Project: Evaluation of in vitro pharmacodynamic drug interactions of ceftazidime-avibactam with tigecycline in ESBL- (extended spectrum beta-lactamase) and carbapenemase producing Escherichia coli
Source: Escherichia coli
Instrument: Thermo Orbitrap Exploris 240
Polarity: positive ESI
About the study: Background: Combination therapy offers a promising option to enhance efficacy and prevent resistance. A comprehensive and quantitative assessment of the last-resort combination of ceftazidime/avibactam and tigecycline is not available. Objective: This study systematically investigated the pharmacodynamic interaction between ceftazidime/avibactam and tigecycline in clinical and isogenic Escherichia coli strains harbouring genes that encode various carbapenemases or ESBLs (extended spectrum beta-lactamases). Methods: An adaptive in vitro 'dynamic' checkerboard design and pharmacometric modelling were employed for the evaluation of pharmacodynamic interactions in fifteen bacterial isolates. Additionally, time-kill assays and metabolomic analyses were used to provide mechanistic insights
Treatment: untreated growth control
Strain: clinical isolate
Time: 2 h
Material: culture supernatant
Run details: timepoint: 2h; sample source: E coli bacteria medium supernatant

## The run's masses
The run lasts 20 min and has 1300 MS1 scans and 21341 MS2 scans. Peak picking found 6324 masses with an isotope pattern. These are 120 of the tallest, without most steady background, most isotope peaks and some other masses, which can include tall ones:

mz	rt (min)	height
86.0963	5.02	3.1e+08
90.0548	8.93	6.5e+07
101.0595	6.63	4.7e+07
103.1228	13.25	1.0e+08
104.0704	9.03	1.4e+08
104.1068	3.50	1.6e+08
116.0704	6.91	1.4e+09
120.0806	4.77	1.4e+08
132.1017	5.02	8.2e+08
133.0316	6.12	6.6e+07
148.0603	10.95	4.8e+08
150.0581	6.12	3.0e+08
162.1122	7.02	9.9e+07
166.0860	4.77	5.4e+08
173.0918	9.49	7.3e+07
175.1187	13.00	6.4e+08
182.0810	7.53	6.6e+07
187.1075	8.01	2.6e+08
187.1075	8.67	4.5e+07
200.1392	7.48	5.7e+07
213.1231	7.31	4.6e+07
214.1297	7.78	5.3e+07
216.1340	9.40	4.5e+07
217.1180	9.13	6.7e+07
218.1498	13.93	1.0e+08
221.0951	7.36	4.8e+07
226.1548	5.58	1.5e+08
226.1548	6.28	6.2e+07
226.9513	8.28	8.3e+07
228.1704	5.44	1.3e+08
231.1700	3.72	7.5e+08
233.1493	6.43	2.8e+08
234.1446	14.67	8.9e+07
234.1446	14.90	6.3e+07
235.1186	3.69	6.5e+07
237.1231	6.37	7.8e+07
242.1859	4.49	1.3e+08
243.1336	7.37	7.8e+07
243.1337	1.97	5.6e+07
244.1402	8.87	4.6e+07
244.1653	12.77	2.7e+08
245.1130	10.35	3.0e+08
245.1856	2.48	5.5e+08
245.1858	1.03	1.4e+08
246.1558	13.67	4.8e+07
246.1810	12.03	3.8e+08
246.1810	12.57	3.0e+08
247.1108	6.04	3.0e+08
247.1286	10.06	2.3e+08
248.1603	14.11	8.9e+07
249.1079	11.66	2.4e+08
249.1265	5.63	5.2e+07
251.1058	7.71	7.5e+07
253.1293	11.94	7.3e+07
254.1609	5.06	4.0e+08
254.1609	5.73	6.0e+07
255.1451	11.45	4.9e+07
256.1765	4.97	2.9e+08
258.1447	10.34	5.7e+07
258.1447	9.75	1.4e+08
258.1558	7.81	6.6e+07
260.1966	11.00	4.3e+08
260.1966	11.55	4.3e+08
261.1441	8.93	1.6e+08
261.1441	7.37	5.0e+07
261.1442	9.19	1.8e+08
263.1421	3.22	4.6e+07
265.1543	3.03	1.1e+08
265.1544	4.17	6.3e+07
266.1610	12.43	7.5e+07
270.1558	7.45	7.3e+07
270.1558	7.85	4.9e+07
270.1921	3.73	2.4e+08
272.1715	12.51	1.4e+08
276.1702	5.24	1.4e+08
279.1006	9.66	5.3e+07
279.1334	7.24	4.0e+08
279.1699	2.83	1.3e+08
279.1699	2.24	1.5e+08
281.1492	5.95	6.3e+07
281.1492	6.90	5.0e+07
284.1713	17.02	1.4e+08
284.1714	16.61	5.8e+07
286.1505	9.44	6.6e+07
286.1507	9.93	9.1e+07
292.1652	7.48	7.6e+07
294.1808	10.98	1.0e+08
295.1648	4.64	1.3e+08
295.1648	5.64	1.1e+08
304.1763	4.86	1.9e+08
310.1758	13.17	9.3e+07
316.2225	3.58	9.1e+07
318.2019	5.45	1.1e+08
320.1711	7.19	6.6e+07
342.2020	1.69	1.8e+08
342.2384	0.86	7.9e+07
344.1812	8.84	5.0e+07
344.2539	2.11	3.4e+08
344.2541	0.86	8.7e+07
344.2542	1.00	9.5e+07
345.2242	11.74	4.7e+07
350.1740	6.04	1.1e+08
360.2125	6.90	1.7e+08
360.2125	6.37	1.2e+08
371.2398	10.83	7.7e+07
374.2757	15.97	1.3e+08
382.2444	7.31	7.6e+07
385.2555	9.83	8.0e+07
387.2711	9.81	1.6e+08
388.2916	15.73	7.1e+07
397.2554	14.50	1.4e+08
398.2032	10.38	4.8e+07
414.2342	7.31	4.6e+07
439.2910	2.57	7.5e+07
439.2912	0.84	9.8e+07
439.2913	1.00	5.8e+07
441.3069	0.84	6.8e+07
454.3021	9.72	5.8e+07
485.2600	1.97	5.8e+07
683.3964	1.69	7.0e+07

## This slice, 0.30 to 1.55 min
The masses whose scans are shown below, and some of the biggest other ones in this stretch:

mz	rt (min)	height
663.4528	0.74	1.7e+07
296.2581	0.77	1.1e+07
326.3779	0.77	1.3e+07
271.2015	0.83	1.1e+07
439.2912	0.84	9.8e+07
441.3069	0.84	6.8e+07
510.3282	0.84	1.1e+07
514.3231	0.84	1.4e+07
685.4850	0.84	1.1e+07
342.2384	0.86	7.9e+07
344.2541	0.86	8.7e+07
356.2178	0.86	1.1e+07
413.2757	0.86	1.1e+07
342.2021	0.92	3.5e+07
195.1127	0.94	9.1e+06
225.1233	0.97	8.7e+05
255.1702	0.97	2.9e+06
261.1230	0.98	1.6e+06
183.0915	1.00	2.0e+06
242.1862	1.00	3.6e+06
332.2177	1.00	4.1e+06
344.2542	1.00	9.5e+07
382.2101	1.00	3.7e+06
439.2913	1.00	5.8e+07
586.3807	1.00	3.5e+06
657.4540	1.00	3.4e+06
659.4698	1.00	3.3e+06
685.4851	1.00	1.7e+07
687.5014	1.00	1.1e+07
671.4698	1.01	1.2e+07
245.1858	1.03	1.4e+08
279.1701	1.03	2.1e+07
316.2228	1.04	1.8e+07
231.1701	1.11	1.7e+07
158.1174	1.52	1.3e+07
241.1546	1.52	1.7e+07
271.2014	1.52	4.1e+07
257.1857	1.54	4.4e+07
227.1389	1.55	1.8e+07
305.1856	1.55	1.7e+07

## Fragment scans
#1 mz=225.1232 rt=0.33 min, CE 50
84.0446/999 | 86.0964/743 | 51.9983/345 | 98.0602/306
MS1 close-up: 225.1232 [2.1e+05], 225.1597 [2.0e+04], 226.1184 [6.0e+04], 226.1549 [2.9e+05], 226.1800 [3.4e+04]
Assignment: Composition C11H17N2O3+; not identified further. Estimated probability 0.99.
Annotated peaks:
98.0602 C5H8NO+
86.0964 C5H12N+
84.0446 C4H6NO+

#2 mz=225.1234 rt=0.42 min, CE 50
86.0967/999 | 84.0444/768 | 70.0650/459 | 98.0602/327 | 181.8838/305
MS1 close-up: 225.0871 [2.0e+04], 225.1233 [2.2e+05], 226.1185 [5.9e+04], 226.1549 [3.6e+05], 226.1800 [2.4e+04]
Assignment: Composition C11H17N2O3+; not identified further. Estimated probability 1.00.
Annotated peaks:
98.0602 C5H8NO+
86.0967 C5H12N+
84.0444 C4H6NO+
70.0650 C4H8N+

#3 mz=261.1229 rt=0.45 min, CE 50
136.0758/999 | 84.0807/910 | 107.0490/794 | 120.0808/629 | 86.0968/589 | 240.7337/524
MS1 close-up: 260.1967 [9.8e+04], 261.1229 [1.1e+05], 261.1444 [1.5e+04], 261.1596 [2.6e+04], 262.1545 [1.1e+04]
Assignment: [M+H]+ of C14H16N2O3: cyclo(tyrosyl-prolyl), O=C1NC(Cc2ccc(O)cc2)C(=O)N2CCCC12, or an isomer much like it. Estimated probability 0.92. Class: Carboxylic acids and derivatives.
Structure candidates for C14H16N2O3 [M+H]+, most likely first:
cyclo(tyrosyl-prolyl), O=C1NC(Cc2ccc(O)cc2)C(=O)N2CCCC12 0.43
none of these 0.57
Annotated peaks:
136.0758 C8H10NO+
120.0808 C8H10N+
107.0490 C7H7O+
86.0968 C5H12N+
84.0807 C5H10N+

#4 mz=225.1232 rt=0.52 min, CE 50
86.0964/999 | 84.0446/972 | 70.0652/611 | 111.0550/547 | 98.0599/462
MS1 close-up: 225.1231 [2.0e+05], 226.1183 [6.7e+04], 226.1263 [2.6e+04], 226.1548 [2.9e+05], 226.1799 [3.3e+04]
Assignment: Composition C11H17N2O3+; not identified further. Estimated probability 1.00.
Structure candidates, most likely first:
CC(C)CC1NC(=O)C2CC(=O)CN2C1=O as [M+H]+ (in silico) 0.04
CC(C)CC1NC(=O)C(CCC(=O)O)NC1=O as [M+H-H2O]+ 0.03
Pyroglutamylleucine, CC(C)CC(NC(=O)C1CCC(=O)N1)C(=O)O as [M+H-H2O]+ 0.03
none of these 0.90
Annotated peaks:
111.0550 C5H7N2O+
98.0599 C5H8NO+
86.0964 C5H12N+
84.0446 C4H6NO+
70.0652 C4H8N+

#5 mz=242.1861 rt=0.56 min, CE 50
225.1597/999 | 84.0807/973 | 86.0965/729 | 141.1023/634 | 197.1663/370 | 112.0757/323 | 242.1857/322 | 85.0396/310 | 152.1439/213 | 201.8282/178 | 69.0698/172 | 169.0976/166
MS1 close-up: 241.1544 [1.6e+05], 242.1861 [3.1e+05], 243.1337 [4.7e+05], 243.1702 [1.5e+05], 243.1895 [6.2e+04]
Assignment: Likely formula C12H23N3O2 ([M+H]+, ion C12H24N3O2+). Estimated probability 0.74.
Structure candidates for C12H23N3O2 [M+H]+, most likely first:
3-(4-aminobutyl)-6-(2-methylpropyl)piperazine-2,5-dione, CC(C)CC1NC(=O)C(CCCCN)NC1=O 0.34
3-(4-aminobutyl)-6-[(2S)-butan-2-yl]piperazine-2,5-dione, CCC(C)C1NC(=O)C(CCCCN)NC1=O (in silico) 0.12
none of these 0.54
Annotated peaks:
242.1857 C12H24N3O2+ precursor
225.1597 C12H21N2O2+ (loss of NH3)
169.0976 C8H13N2O2+ (loss of C4H11N)
152.1439 C10H18N+ (loss of C2H6N2O2)
141.1023 C7H13N2O+
112.0757 C6H10NO+
86.0965 C5H12N+
85.0396 C3H5N2O+
84.0807 C5H10N+
69.0698 C5H9+

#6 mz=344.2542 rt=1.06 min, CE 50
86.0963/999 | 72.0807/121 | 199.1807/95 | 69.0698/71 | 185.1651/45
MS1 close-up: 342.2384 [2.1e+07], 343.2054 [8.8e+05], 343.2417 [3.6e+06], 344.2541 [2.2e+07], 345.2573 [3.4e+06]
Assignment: Likely formula C17H33N3O4 ([M+H]+, ion C17H34N3O4+). Estimated probability 0.97.
Structure candidates for C17H33N3O4 [M+H]+, most likely first:
Ile-Ile-Val, CCC(C)C(N)C(=O)NC(C(=O)NC(C(=O)O)C(C)C)C(C)CC 0.18
Leu-Ile-Val, CCC(C)C(NC(=O)C(N)CC(C)C)C(=O)NC(C(=O)O)C(C)C 0.07
Ile-Leu-Val, CCC(C)C(N)C(=O)NC(CC(C)C)C(=O)NC(C(=O)O)C(C)C 0.07
Leu-Leu-Val, CC(C)CC(N)C(=O)NC(CC(C)C)C(=O)NC(C(=O)O)C(C)C 0.05
none of these 0.63
Annotated peaks:
199.1807 C11H23N2O+
185.1651 C10H21N2O+
86.0963 C5H12N+
72.0807 C4H10N+
69.0698 C5H9+

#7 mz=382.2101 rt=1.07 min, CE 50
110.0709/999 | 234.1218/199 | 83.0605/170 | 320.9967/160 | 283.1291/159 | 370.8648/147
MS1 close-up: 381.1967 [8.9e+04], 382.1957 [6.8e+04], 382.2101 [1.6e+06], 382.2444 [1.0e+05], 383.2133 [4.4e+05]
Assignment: Elutes with scan 6, and the two masses fit one molecule, C17H33N3O4, as [M+H]+ there and [M+K]+ here. [M+K]+ of C17H33N3O4; a weak lead is Leu-Ile-Val, CCC(C)C(NC(=O)C(N)CC(C)C)C(=O)NC(C(=O)O)C(C)C or something close to it. Another ion of the same compound would help confirm this. Estimated probability 0.51.
Annotated peaks:
110.0709 C5H8N3+
83.0605 C4H7N2+

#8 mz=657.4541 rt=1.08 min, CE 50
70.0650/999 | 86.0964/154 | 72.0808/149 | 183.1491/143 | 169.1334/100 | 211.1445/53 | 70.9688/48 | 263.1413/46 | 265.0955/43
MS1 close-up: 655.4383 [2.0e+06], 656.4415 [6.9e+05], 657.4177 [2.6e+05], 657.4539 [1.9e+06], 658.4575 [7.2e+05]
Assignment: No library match. Formula candidates: C32H61N6O8+ 0.59. Top candidate: [M+H]+ of C32H60N6O8. Under C32H61N6O8+: peaks explained: 211.1445 C11H19N2O2+, 183.1491 C10H19N2O+, 169.1334 C9H17N2O+, 86.0964 C5H12N+, 72.0808 C4H10N+, 70.0650 C4H8N+.

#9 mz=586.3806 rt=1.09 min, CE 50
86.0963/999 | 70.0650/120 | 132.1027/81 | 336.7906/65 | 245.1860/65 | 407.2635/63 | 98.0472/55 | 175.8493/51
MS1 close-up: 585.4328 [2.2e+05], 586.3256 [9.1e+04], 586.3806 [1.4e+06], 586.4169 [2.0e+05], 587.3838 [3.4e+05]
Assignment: Tentative composition C28H52N5O8+. Estimated probability 0.63.
Annotated peaks:
407.2635 C20H39O8+
245.1860 C12H25N2O3+
132.1027 C6H14NO2+
86.0963 C5H12N+
70.0650 C4H8N+

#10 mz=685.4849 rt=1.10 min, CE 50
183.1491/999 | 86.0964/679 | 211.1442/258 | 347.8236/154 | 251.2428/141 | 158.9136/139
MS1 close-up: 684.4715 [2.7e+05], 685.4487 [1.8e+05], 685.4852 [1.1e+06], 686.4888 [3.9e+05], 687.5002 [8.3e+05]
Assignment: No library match. Formula candidates: C33H69N2O12+ 0.13. By mass alone: 86.0964 C5H12N+.

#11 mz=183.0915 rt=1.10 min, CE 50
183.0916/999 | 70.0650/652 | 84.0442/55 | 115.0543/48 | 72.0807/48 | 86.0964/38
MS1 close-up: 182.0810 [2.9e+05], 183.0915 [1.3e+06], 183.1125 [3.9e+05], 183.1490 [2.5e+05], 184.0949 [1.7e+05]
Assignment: Composition C12H11N2+; not identified further.

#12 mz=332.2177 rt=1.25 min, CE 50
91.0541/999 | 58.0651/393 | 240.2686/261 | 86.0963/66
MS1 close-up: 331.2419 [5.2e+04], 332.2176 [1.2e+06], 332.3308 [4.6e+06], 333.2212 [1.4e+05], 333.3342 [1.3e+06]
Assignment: Likely formula C15H29N3O5 ([M+H]+, ion C15H30N3O5+). A better scan would help confirm this. Estimated probability 0.92. The spectrum may be mixed.
Structure candidates for C15H29N3O5 [M+H]+, most likely first:
Ile-Thr-Val, CCC(C)C(N)C(=O)NC(C(=O)NC(C(=O)O)C(C)C)C(C)O 0.45
Leu-Thr-Val, CC(C)CC(N)C(=O)NC(C(=O)NC(C(=O)O)C(C)C)C(C)O 0.07
none of these 0.48
Annotated peaks:
91.0541 C7H7+
86.0963 C5H12N+
58.0651 C3H8N+

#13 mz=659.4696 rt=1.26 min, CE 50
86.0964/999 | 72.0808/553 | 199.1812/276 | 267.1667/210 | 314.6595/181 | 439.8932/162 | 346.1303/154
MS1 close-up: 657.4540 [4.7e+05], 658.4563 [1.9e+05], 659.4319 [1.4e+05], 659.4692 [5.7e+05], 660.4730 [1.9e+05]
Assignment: Tentative composition C32H63N6O8+. Estimated probability 0.58.
Annotated peaks:
267.1667 C9H23N4O5+
199.1812 C11H23N2O+
86.0964 C5H12N+
72.0808 C4H10N+

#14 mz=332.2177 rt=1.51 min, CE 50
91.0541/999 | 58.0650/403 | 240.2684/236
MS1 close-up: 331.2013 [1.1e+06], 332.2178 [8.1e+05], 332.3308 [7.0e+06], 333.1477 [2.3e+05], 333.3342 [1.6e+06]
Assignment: Composition C15H30N3O5+; not identified further. Another ion of the same compound would help confirm this. Estimated probability 0.93.
Annotated peaks:
91.0541 C7H7+
58.0650 C3H8N+

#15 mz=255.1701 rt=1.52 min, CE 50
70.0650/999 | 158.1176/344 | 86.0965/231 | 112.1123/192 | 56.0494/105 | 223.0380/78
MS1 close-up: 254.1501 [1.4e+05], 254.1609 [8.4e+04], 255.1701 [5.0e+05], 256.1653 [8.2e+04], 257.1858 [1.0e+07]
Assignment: Likely formula C13H22N2O3 ([M+H]+, ion C13H23N2O3+). Estimated probability 0.77. Class: Carboxylic acids and derivatives.
Annotated peaks:
158.1176 C8H16NO2+ (loss of C5H7NO)
112.1123 C7H14N+
86.0965 C5H12N+
70.0650 C4H8N+
56.0494 C3H6N+

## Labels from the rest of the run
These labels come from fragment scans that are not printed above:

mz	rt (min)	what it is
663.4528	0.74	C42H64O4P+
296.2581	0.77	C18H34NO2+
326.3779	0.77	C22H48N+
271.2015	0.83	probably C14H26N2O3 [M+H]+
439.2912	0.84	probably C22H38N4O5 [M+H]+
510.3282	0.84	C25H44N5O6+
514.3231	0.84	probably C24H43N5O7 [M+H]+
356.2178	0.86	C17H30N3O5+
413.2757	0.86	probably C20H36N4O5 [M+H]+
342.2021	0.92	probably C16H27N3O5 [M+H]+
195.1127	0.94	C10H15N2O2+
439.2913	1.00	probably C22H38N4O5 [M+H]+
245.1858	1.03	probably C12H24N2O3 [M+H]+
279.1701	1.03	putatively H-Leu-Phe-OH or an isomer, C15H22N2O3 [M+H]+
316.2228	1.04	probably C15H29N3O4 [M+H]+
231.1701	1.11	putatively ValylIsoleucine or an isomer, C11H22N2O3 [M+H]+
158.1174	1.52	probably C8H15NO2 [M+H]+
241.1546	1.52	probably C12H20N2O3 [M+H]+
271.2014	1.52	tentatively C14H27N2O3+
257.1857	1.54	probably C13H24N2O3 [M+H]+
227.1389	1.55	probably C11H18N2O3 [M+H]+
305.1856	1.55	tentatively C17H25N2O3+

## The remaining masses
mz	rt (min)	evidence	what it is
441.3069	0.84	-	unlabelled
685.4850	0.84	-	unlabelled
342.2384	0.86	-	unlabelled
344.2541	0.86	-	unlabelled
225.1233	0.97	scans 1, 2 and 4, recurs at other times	C11H17N2O3+ (perhaps background, or a peak's tail)
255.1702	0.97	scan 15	probably C13H22N2O3 [M+H]+
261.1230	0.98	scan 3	cyclo(tyrosyl-prolyl) or an isomer, C14H16N2O3 [M+H]+
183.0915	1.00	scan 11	probably C12H11N2+
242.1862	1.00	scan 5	probably C12H23N3O2 [M+H]+
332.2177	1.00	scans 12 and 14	probably C15H29N3O5 [M+H]+ (the spectrum may be mixed)
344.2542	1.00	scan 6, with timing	probably [M+H]+ of the molecule that gives 382.2101 (tentatively Leu-Ile-Val or an isomer)
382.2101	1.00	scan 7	tentatively Leu-Ile-Val or an isomer, C17H33N3O4 [M+K]+
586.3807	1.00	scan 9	tentatively C28H52N5O8+
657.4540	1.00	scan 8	unlabelled
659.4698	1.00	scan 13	tentatively C32H63N6O8+
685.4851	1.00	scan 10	unlabelled
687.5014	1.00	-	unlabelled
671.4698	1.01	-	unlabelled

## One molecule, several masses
- At 1.00 min, 2 masses probably come from one molecule, tentatively Leu-Ile-Val or an isomer (C17H33N3O4): 382.2101 [M+K]+ and 344.2542 [M+H]+.